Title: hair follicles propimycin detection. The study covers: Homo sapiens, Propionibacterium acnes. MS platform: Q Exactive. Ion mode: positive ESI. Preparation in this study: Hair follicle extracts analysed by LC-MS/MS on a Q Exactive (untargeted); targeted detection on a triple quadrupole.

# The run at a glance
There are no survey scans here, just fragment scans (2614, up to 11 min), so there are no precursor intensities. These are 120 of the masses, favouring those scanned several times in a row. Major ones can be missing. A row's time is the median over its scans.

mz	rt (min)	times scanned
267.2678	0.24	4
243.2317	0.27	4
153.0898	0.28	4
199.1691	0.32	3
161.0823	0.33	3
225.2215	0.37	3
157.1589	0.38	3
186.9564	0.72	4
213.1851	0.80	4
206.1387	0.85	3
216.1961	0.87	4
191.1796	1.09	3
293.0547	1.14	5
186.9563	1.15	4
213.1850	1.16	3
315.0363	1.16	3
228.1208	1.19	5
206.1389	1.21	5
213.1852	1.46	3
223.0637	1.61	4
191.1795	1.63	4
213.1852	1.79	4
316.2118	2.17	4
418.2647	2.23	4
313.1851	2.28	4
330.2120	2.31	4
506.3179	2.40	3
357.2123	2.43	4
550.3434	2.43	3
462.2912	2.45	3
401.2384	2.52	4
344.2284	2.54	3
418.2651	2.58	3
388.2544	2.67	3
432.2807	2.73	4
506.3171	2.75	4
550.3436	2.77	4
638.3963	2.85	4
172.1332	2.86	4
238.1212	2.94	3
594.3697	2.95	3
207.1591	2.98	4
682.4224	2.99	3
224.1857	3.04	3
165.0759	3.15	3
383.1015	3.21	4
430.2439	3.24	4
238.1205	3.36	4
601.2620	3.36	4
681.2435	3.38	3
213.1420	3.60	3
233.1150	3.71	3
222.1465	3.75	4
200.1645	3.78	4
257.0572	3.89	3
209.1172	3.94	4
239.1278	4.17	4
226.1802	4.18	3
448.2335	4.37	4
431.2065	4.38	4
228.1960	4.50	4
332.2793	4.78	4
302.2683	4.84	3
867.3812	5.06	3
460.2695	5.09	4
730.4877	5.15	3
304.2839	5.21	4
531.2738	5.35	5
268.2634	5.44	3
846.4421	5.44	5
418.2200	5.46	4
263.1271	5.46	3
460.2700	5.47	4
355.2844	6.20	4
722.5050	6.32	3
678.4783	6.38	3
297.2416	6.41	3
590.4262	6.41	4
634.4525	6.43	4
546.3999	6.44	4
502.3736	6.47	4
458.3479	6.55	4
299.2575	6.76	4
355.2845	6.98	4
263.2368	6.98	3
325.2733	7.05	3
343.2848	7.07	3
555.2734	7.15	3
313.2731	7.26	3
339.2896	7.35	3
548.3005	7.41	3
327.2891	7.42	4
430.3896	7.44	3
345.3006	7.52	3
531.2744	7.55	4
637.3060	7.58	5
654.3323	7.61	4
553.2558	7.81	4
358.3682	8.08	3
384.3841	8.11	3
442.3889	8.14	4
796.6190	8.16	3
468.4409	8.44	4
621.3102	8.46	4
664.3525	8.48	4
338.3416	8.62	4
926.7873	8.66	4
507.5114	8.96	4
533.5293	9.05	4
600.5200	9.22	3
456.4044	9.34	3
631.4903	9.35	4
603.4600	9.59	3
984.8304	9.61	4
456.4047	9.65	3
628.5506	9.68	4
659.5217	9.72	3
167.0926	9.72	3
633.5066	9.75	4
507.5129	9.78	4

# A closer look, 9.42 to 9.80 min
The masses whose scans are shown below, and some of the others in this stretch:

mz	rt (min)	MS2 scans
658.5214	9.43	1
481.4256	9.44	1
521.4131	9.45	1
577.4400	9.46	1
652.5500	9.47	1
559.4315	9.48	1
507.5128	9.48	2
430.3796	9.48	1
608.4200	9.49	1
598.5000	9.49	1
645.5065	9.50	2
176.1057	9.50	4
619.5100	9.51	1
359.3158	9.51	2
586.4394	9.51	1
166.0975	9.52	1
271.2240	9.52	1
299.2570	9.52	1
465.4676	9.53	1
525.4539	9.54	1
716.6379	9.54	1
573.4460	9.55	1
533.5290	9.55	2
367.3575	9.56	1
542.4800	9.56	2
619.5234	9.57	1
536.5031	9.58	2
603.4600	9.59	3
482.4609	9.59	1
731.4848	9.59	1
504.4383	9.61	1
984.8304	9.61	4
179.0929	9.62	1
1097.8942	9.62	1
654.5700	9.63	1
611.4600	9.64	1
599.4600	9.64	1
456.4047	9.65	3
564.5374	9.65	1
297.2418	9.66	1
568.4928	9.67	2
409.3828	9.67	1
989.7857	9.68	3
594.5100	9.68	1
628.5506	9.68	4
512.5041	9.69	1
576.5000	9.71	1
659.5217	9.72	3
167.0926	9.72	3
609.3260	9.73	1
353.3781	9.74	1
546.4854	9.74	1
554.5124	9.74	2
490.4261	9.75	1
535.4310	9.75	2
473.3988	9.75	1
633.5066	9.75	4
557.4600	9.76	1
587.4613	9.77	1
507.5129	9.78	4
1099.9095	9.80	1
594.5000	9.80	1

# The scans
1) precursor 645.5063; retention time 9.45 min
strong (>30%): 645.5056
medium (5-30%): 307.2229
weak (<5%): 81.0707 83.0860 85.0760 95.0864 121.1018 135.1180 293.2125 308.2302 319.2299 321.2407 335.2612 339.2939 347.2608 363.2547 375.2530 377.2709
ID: Tentative composition C38H70NaO6+.
Peak formulas, by exact mass:
645.5056 precursor
363.2547 C22H35O4+
307.2229 C17H32NaO3+
293.2125 C18H29O3+
95.0864 C7H11+
83.0860 C6H11+
81.0707 C6H9+

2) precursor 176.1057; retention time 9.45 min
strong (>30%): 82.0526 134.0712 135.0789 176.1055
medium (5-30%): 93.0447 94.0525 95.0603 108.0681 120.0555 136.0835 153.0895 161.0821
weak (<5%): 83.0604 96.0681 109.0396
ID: Fragments with one fitting formula: 134.0712 C7H8N3+, 120.0555 C6H6N3+.

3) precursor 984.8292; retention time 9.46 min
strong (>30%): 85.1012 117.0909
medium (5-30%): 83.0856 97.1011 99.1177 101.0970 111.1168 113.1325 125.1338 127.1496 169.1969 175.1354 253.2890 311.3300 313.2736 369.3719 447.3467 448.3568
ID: Likely formula C54H110O13 ([M+NH4]+, ion C54H114NO13+).
Ranked candidates for C54H110O13 [M+NH4]+:
CCCCCCCCCCCCCCCCCCOCC(C)OCC(C)OCC(C)OCC(C)OCC(C)OCC(C)OCC(C)OCC(C)OCC(C)OCC(C)OCC(C)OCC(C)O (in silico) (0.16)
something else (0.84)
Peak formulas, by exact mass:
448.3568 C31H46NO+
447.3467 C28H47O4+
369.3719 C24H49O2+
313.2736 C19H37O3+
311.3300 C21H43O+
253.2890 C18H37+
117.0909 C6H13O2+
113.1325 C8H17+
111.1168 C8H15+
101.0970 C6H13O+
99.1177 C7H15+
97.1011 C7H13+
85.1012 C6H13+
83.0856 C6H11+

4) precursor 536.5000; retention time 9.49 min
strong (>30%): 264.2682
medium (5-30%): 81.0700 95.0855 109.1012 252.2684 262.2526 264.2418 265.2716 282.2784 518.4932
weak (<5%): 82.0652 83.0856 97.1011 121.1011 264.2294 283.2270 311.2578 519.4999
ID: Likely formula C34H65NO3 ([M+H]+, ion C34H66NO3+). Class: Sphingolipids.
Peak formulas, by exact mass:
518.4932 C34H64NO2+
311.2578 C19H35O3+
283.2270 C17H31O3+
282.2784 C18H36NO+
264.2682 C18H34N+
262.2526 C18H32N+
252.2684 C17H34N+
109.1012 C8H13+
97.1011 C7H13+
95.0855 C7H11+
83.0856 C6H11+
81.0700 C6H9+

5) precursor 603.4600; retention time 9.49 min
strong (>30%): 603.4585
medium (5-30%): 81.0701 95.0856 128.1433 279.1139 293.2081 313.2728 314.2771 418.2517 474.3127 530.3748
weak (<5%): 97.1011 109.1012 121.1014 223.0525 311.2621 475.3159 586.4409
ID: Fragments with one fitting formula: 128.1433 C8H18N+, 109.1012 C8H13+, 97.1011 C7H13+, 95.0856 C7H11+, 81.0701 C6H9+.

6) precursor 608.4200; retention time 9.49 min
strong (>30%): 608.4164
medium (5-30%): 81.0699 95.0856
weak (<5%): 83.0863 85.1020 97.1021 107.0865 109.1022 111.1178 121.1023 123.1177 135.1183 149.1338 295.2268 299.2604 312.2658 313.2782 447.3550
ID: Likely formula C36H60NO3P ([M+Na]+, ion C36H60NNaO3P+). This ion alone may not settle the call.
Peak formulas, by exact mass:
608.4164 precursor
312.2658 C20H35NNa+
299.2604 C21H33N+•
111.1178 C8H15+
107.0865 C8H11+
97.1021 C7H13+
95.0856 C7H11+
85.1020 C6H13+
83.0863 C6H11+
81.0699 C6H9+

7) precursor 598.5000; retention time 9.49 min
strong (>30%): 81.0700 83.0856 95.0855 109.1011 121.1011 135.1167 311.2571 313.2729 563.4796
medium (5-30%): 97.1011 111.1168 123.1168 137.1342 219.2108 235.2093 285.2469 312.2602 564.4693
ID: Fragments with one fitting formula: 135.1167 C10H15+, 111.1168 C8H15+, 109.1011 C8H13+, 97.1011 C7H13+, 95.0855 C7H11+, 83.0856 C6H11+, 81.0700 C6H9+.

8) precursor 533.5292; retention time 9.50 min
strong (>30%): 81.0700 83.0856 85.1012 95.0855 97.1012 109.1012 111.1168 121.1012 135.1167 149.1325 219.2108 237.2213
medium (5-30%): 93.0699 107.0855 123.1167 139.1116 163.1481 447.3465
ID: Likely formula C36H68O2 ([M+H]+, ion C36H69O2+).
Ranked candidates for C36H68O2 [M+H]+:
[(Z)-icos-8-enyl] (Z)-hexadec-6-enoate, CCCCCCCCCC=CCCCCC(=O)OCCCCCCCC=CCCCCCCCCCCC (0.44)
something else (0.56)
Peak formulas, by exact mass:
237.2213 C16H29O+
219.2108 C16H27+
163.1481 C12H19+
149.1325 C11H17+
139.1116 C9H15O+
135.1167 C10H15+
111.1168 C8H15+
109.1012 C8H13+
107.0855 C8H11+
97.1012 C7H13+
95.0855 C7H11+
93.0699 C7H9+
85.1012 C6H13+
83.0856 C6H11+
81.0700 C6H9+

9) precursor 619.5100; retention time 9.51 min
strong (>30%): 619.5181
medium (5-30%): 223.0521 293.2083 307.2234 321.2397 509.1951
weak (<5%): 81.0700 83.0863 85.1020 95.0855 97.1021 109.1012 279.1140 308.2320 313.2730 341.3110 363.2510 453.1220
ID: Fragments with one fitting formula: 109.1012 C8H13+, 95.0855 C7H11+, 83.0863 C6H11+, 81.0700 C6H9+.

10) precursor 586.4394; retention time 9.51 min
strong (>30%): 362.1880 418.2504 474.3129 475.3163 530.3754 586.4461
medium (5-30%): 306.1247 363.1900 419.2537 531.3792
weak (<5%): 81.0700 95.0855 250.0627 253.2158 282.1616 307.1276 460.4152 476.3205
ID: Elutes with scan 6, and the two masses fit one molecule, C36H60NO3P, as [M+Na]+ there and [M+H]+ here. That would make the ion C36H61NO3P+.
Ranked candidates for C36H60NO3P [M+H]+:
CCCCN(CCCC)P(=O)(Oc1ccc(C(C)(C)C)cc1C(C)(C)C)Oc1ccc(C(C)(C)C)cc1C(C)(C)C (in silico) (0.11)
CC(C)(C)c1cc(C(C)(C)C)c(OP(N)(=O)Oc2c(C(C)(C)C)cc(C(C)(C)C)cc2C(C)(C)C)c(C(C)(C)C)c1 (in silico) (0.03)
something else (0.86)
Peak formulas, by exact mass:
530.3754 C32H53NO3P+
474.3129 C28H45NO3P+
418.2504 C24H37NO3P+
362.1880 C20H29NO3P+
306.1247 C16H21NO3P+

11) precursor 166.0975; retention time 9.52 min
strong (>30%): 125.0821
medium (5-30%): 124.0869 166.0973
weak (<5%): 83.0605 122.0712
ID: Tentative composition C8H12N3O+. This spectrum alone may not be enough to confirm it.

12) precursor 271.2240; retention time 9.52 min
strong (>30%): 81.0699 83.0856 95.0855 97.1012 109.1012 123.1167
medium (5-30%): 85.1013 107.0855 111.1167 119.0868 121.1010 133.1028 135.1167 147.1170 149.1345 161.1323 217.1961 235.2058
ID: Not annotated.

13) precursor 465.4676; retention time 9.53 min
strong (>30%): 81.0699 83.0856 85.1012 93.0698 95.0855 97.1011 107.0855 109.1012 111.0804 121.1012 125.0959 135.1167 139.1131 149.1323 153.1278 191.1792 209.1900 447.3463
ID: Candidate ion formulas, none certain: C31H61O2+, score 0.68. If C31H61O2+: fragments: 209.1900 C14H25O+, 191.1792 C14H23+, 153.1278 C10H17O+, 149.1323 C11H17+, 135.1167 C10H15+, 125.0959 C8H13O+, 111.0804 C7H11O+, 109.1012 C8H13+, 107.0855 C8H11+, 97.1011 C7H13+, 95.0855 C7H11+, 93.0698 C7H9+, 85.1012 C6H13+, 83.0856 C6H11+, 81.0699 C6H9+.

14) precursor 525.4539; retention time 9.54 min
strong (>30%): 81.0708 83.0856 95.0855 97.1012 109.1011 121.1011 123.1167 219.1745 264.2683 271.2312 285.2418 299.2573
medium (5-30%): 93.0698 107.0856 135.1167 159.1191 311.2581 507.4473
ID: Fragments with one fitting formula: 135.1167 C10H15+, 109.1011 C8H13+, 107.0856 C8H11+, 97.1012 C7H13+, 95.0855 C7H11+, 93.0698 C7H9+, 83.0856 C6H11+.

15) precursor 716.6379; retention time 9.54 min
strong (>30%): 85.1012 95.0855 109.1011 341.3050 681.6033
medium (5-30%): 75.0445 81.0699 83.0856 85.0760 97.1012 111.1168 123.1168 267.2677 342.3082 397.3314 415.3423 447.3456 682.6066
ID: Tentative composition C42H86NO7+.
Peak formulas, by exact mass:
681.6033 C42H81O6+
415.3423 C24H47O5+
341.3050 C21H41O3+
267.2677 C18H35O+
111.1168 C8H15+
109.1011 C8H13+
97.1012 C7H13+
95.0855 C7H11+
85.1012 C6H13+
83.0856 C6H11+
81.0699 C6H9+
75.0445 C3H7O2+

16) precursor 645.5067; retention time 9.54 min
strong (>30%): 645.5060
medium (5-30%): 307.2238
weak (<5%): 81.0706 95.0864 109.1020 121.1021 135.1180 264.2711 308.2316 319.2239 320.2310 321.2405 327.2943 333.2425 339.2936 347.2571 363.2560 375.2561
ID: Tentative composition C38H70NaO6+.
Peak formulas, by exact mass:
645.5060 precursor
333.2425 C21H33O3+
321.2405 C18H34NaO3+
319.2239 C18H32NaO3+
307.2238 C17H32NaO3+
109.1020 C8H13+
95.0864 C7H11+
81.0706 C6H9+

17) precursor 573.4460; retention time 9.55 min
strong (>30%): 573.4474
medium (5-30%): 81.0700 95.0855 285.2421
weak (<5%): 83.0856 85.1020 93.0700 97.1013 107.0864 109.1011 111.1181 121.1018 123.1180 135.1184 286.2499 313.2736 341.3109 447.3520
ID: Likely formula C34H62O5 ([M+Na]+, ion C34H62NaO5+).
Peak formulas, by exact mass:
573.4474 precursor
313.2736 C19H37O3+
285.2421 C17H33O3+
109.1011 C8H13+
107.0864 C8H11+
97.1013 C7H13+
95.0855 C7H11+
93.0700 C7H9+
85.1020 C6H13+
83.0856 C6H11+
81.0700 C6H9+

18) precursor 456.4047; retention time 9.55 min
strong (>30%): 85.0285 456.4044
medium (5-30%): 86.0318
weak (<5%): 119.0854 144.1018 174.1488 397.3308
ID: acylcarnitine; CAR 20:0; C27H53NO4; [M+H]+.
Peak formulas, by exact mass:
456.4044 precursor
85.0285 C4H5O2+

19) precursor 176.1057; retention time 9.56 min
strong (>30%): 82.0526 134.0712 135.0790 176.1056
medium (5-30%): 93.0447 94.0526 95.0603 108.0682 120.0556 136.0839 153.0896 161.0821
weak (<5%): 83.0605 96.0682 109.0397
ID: Fragments with one fitting formula: 134.0712 C7H8N3+, 120.0556 C6H6N3+.

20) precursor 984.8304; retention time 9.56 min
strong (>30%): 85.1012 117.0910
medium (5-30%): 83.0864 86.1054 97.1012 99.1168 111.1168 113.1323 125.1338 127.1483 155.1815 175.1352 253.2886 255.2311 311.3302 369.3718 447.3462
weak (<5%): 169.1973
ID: Likely formula C54H110O13 ([M+NH4]+, ion C54H114NO13+).
Ranked candidates for C54H110O13 [M+NH4]+:
CCCCCCCCCCCCCCCCCCOCC(C)OCC(C)OCC(C)OCC(C)OCC(C)OCC(C)OCC(C)OCC(C)OCC(C)OCC(C)OCC(C)OCC(C)O (in silico) (0.16)
something else (0.84)
Peak formulas, by exact mass:
447.3462 C28H47O4+
369.3718 C24H49O2+
311.3302 C21H43O+
255.2311 C16H31O2+
253.2886 C18H37+
127.1483 C9H19+
117.0910 C6H13O2+
113.1323 C8H17+
111.1168 C8H15+
99.1168 C7H15+
97.1012 C7H13+
85.1012 C6H13+
83.0864 C6H11+

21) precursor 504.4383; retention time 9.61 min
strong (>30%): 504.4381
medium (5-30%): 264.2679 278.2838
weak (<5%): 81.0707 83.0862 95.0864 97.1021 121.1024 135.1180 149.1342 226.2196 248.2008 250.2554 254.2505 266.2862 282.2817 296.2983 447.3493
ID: Likely formula C30H59NO3 ([M+Na]+, ion C30H59NNaO3+). Class: Fatty Acyls. This ion alone may not settle the call.
Peak formulas, by exact mass:
504.4381 precursor
278.2838 C19H36N+
264.2679 C18H34N+
248.2008 C16H26NO+
97.1021 C7H13+
95.0864 C7H11+
83.0862 C6H11+
81.0707 C6H9+

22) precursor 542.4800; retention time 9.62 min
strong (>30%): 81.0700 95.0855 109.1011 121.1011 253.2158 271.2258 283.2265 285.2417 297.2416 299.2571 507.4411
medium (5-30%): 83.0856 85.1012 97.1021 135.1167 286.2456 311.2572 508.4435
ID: Lipid: DG 29:1 (C32H60O5, [M+NH4]+).
Peak formulas, by exact mass:
507.4411 C32H59O4+
311.2572 C19H35O3+
299.2571 C18H35O3+
297.2416 C18H33O3+
285.2417 C17H33O3+
283.2265 C17H31O3+
271.2258 C16H31O3+
253.2158 C16H29O2+
135.1167 C10H15+
109.1011 C8H13+
97.1021 C7H13+
95.0855 C7H11+
85.1012 C6H13+
83.0856 C6H11+
81.0700 C6H9+

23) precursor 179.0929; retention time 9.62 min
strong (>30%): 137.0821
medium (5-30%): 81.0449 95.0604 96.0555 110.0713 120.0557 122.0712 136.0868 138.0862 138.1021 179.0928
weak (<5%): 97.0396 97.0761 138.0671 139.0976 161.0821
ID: Likely formula C8H10N4O ([M+H]+, ion C8H11N4O+).
Peak formulas, by exact mass:
179.0928 precursor
161.0821 C8H9N4+
137.0821 C6H9N4+
136.0868 C7H10N3+
122.0712 C6H8N3+
120.0557 C6H6N3+
110.0713 C5H8N3+
96.0555 C4H6N3+
95.0604 C5H7N2+
81.0449 C4H5N2+

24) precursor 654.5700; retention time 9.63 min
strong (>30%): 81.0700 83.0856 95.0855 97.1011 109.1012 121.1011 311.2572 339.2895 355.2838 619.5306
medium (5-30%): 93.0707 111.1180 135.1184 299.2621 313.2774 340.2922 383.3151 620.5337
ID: Tentative composition C39H76NO6+.
Peak formulas, by exact mass:
619.5306 C39H71O5+
383.3151 C23H43O4+
355.2838 C21H39O4+
339.2895 C21H39O3+
313.2774 C22H35N+•
311.2572 C19H35O3+
299.2621 C21H33N+•
109.1012 C8H13+
97.1011 C7H13+
95.0855 C7H11+
93.0707 C7H9+
83.0856 C6H11+
81.0700 C6H9+

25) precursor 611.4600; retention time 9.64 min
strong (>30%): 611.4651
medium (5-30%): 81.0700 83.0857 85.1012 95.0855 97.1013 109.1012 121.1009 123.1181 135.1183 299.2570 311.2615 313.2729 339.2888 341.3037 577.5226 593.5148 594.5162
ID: Fragments with one fitting formula: 109.1012 C8H13+, 97.1013 C7H13+, 95.0855 C7H11+, 85.1012 C6H13+, 83.0857 C6H11+, 81.0700 C6H9+.

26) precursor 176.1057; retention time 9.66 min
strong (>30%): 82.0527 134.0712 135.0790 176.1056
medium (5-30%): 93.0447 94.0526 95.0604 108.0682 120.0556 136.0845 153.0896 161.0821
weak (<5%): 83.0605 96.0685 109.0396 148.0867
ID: Fragments with one fitting formula: 134.0712 C7H8N3+, 120.0556 C6H6N3+.

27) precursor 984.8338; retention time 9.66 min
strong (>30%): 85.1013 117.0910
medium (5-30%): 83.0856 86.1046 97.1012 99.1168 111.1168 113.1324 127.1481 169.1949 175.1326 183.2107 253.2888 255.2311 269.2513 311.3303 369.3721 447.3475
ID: Likely formula C54H110O13 ([M+NH4]+, ion C54H114NO13+).
Ranked candidates for C54H110O13 [M+NH4]+:
CCCCCCCCCCCCCCCCCCOCC(C)OCC(C)OCC(C)OCC(C)OCC(C)OCC(C)OCC(C)OCC(C)OCC(C)OCC(C)OCC(C)OCC(C)O (in silico) (0.16)
something else (0.84)
Peak formulas, by exact mass:
447.3475 C28H47O4+
369.3721 C24H49O2+
311.3303 C21H43O+
255.2311 C16H31O2+
253.2888 C18H37+
183.2107 C13H27+
175.1326 C9H19O3+
169.1949 C12H25+
127.1481 C9H19+
117.0910 C6H13O2+
113.1324 C8H17+
111.1168 C8H15+
99.1168 C7H15+
97.1012 C7H13+
85.1013 C6H13+
83.0856 C6H11+

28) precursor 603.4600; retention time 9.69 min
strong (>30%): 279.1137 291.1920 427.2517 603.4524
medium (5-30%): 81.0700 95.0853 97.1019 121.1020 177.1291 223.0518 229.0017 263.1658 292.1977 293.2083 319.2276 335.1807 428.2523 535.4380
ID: Fragments with one fitting formula: 97.1019 C7H13+, 95.0853 C7H11+, 81.0700 C6H9+.

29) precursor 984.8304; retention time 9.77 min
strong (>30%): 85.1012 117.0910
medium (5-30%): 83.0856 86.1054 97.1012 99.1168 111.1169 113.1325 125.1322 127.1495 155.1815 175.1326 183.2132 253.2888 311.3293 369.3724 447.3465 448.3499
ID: Likely formula C54H110O13 ([M+NH4]+, ion C54H114NO13+).
Ranked candidates for C54H110O13 [M+NH4]+:
CCCCCCCCCCCCCCCCCCOCC(C)OCC(C)OCC(C)OCC(C)OCC(C)OCC(C)OCC(C)OCC(C)OCC(C)OCC(C)OCC(C)OCC(C)O (in silico) (0.16)
something else (0.84)
Peak formulas, by exact mass:
447.3465 C28H47O4+
369.3724 C24H49O2+
311.3293 C21H43O+
253.2888 C18H37+
175.1326 C9H19O3+
125.1322 C9H17+
117.0910 C6H13O2+
113.1325 C8H17+
111.1169 C8H15+
99.1168 C7H15+
97.1012 C7H13+
85.1012 C6H13+
83.0856 C6H11+

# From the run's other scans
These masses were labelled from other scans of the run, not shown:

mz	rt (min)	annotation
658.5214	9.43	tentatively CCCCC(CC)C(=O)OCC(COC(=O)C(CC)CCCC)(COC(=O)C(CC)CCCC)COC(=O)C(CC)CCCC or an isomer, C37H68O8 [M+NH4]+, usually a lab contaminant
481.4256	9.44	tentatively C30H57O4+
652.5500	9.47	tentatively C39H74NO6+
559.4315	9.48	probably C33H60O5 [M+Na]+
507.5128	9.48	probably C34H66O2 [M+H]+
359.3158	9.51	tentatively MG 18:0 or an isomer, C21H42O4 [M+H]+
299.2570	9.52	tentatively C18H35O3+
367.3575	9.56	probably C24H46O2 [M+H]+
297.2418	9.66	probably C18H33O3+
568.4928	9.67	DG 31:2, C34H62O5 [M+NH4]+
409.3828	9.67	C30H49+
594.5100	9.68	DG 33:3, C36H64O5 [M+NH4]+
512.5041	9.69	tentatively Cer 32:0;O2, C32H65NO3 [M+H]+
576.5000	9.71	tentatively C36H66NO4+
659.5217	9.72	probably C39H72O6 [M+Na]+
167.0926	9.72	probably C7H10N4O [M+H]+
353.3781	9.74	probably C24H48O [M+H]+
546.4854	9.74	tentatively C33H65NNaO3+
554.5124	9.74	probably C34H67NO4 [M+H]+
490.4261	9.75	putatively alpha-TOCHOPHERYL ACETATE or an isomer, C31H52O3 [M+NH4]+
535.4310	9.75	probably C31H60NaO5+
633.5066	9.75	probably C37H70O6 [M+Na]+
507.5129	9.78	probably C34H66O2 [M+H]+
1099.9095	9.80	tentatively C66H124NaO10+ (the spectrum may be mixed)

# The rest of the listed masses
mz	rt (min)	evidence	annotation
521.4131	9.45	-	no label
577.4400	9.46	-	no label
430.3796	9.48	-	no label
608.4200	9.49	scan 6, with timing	probably [M+Na]+ of the molecule that gives 586.4394 (C36H60NO3P)
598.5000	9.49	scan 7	no label
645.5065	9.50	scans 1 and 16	tentatively C38H70NaO6+
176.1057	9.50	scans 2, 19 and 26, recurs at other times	no label (perhaps background, or a peak's tail)
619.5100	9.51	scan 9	no label
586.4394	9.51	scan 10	probably C36H60NO3P [M+H]+
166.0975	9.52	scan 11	tentatively C8H12N3O+
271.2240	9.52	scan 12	no label
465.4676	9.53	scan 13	no label
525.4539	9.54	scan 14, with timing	probably [M+H]+ of the molecule that gives 542.4800 (DG 29:1)
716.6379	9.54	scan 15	tentatively C42H86NO7+
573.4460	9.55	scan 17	probably C34H62O5 [M+Na]+
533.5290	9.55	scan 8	probably C36H68O2 [M+H]+
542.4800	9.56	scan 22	DG 29:1, C32H60O5 [M+NH4]+
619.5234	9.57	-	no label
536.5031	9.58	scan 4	probably C34H65NO3 [M+H]+
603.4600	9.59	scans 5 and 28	no label
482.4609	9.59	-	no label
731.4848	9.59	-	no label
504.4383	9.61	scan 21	probably C30H59NO3 [M+Na]+
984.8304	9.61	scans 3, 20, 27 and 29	probably C54H110O13 [M+NH4]+
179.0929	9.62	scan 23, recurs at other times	probably C8H10N4O [M+H]+ (perhaps background, or a peak's tail)
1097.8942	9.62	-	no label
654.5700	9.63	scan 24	tentatively C39H76NO6+
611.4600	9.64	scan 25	no label
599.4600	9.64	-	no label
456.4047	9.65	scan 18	CAR 20:0, C27H53NO4 [M+H]+
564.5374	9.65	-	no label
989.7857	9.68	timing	probably [M+Na]+ of the molecule that gives 984.8304 (C54H110O13)
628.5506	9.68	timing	probably [M+NH4]+ of the molecule that gives 633.5066 (C37H70O6)
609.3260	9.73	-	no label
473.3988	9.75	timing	probably [M+H]+ of the molecule that gives 490.4261 (putatively alpha-TOCHOPHERYL ACETATE or an isomer)
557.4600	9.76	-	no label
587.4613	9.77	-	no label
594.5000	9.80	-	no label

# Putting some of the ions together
- At 9.51 min, 2 masses probably come from one molecule, C36H60NO3P: 586.4394 [M+H]+ and 608.4200 [M+Na]+.
- At 9.56 min, 2 masses probably come from one molecule, DG 29:1 (C32H60O5): 542.4800 [M+NH4]+ and 525.4539 [M+H]+.
- At 9.61 min, 2 masses probably come from one molecule, C54H110O13: 984.8304 [M+NH4]+ and 989.7857 [M+Na]+.
- At 9.75 min, 2 masses probably come from one molecule, putatively alpha-TOCHOPHERYL ACETATE or an isomer (C31H52O3): 490.4261 [M+NH4]+ and 473.3988 [M+H]+.
- At 9.75 min, 2 masses probably come from one molecule, C37H70O6: 633.5066 [M+Na]+ and 628.5506 [M+NH4]+.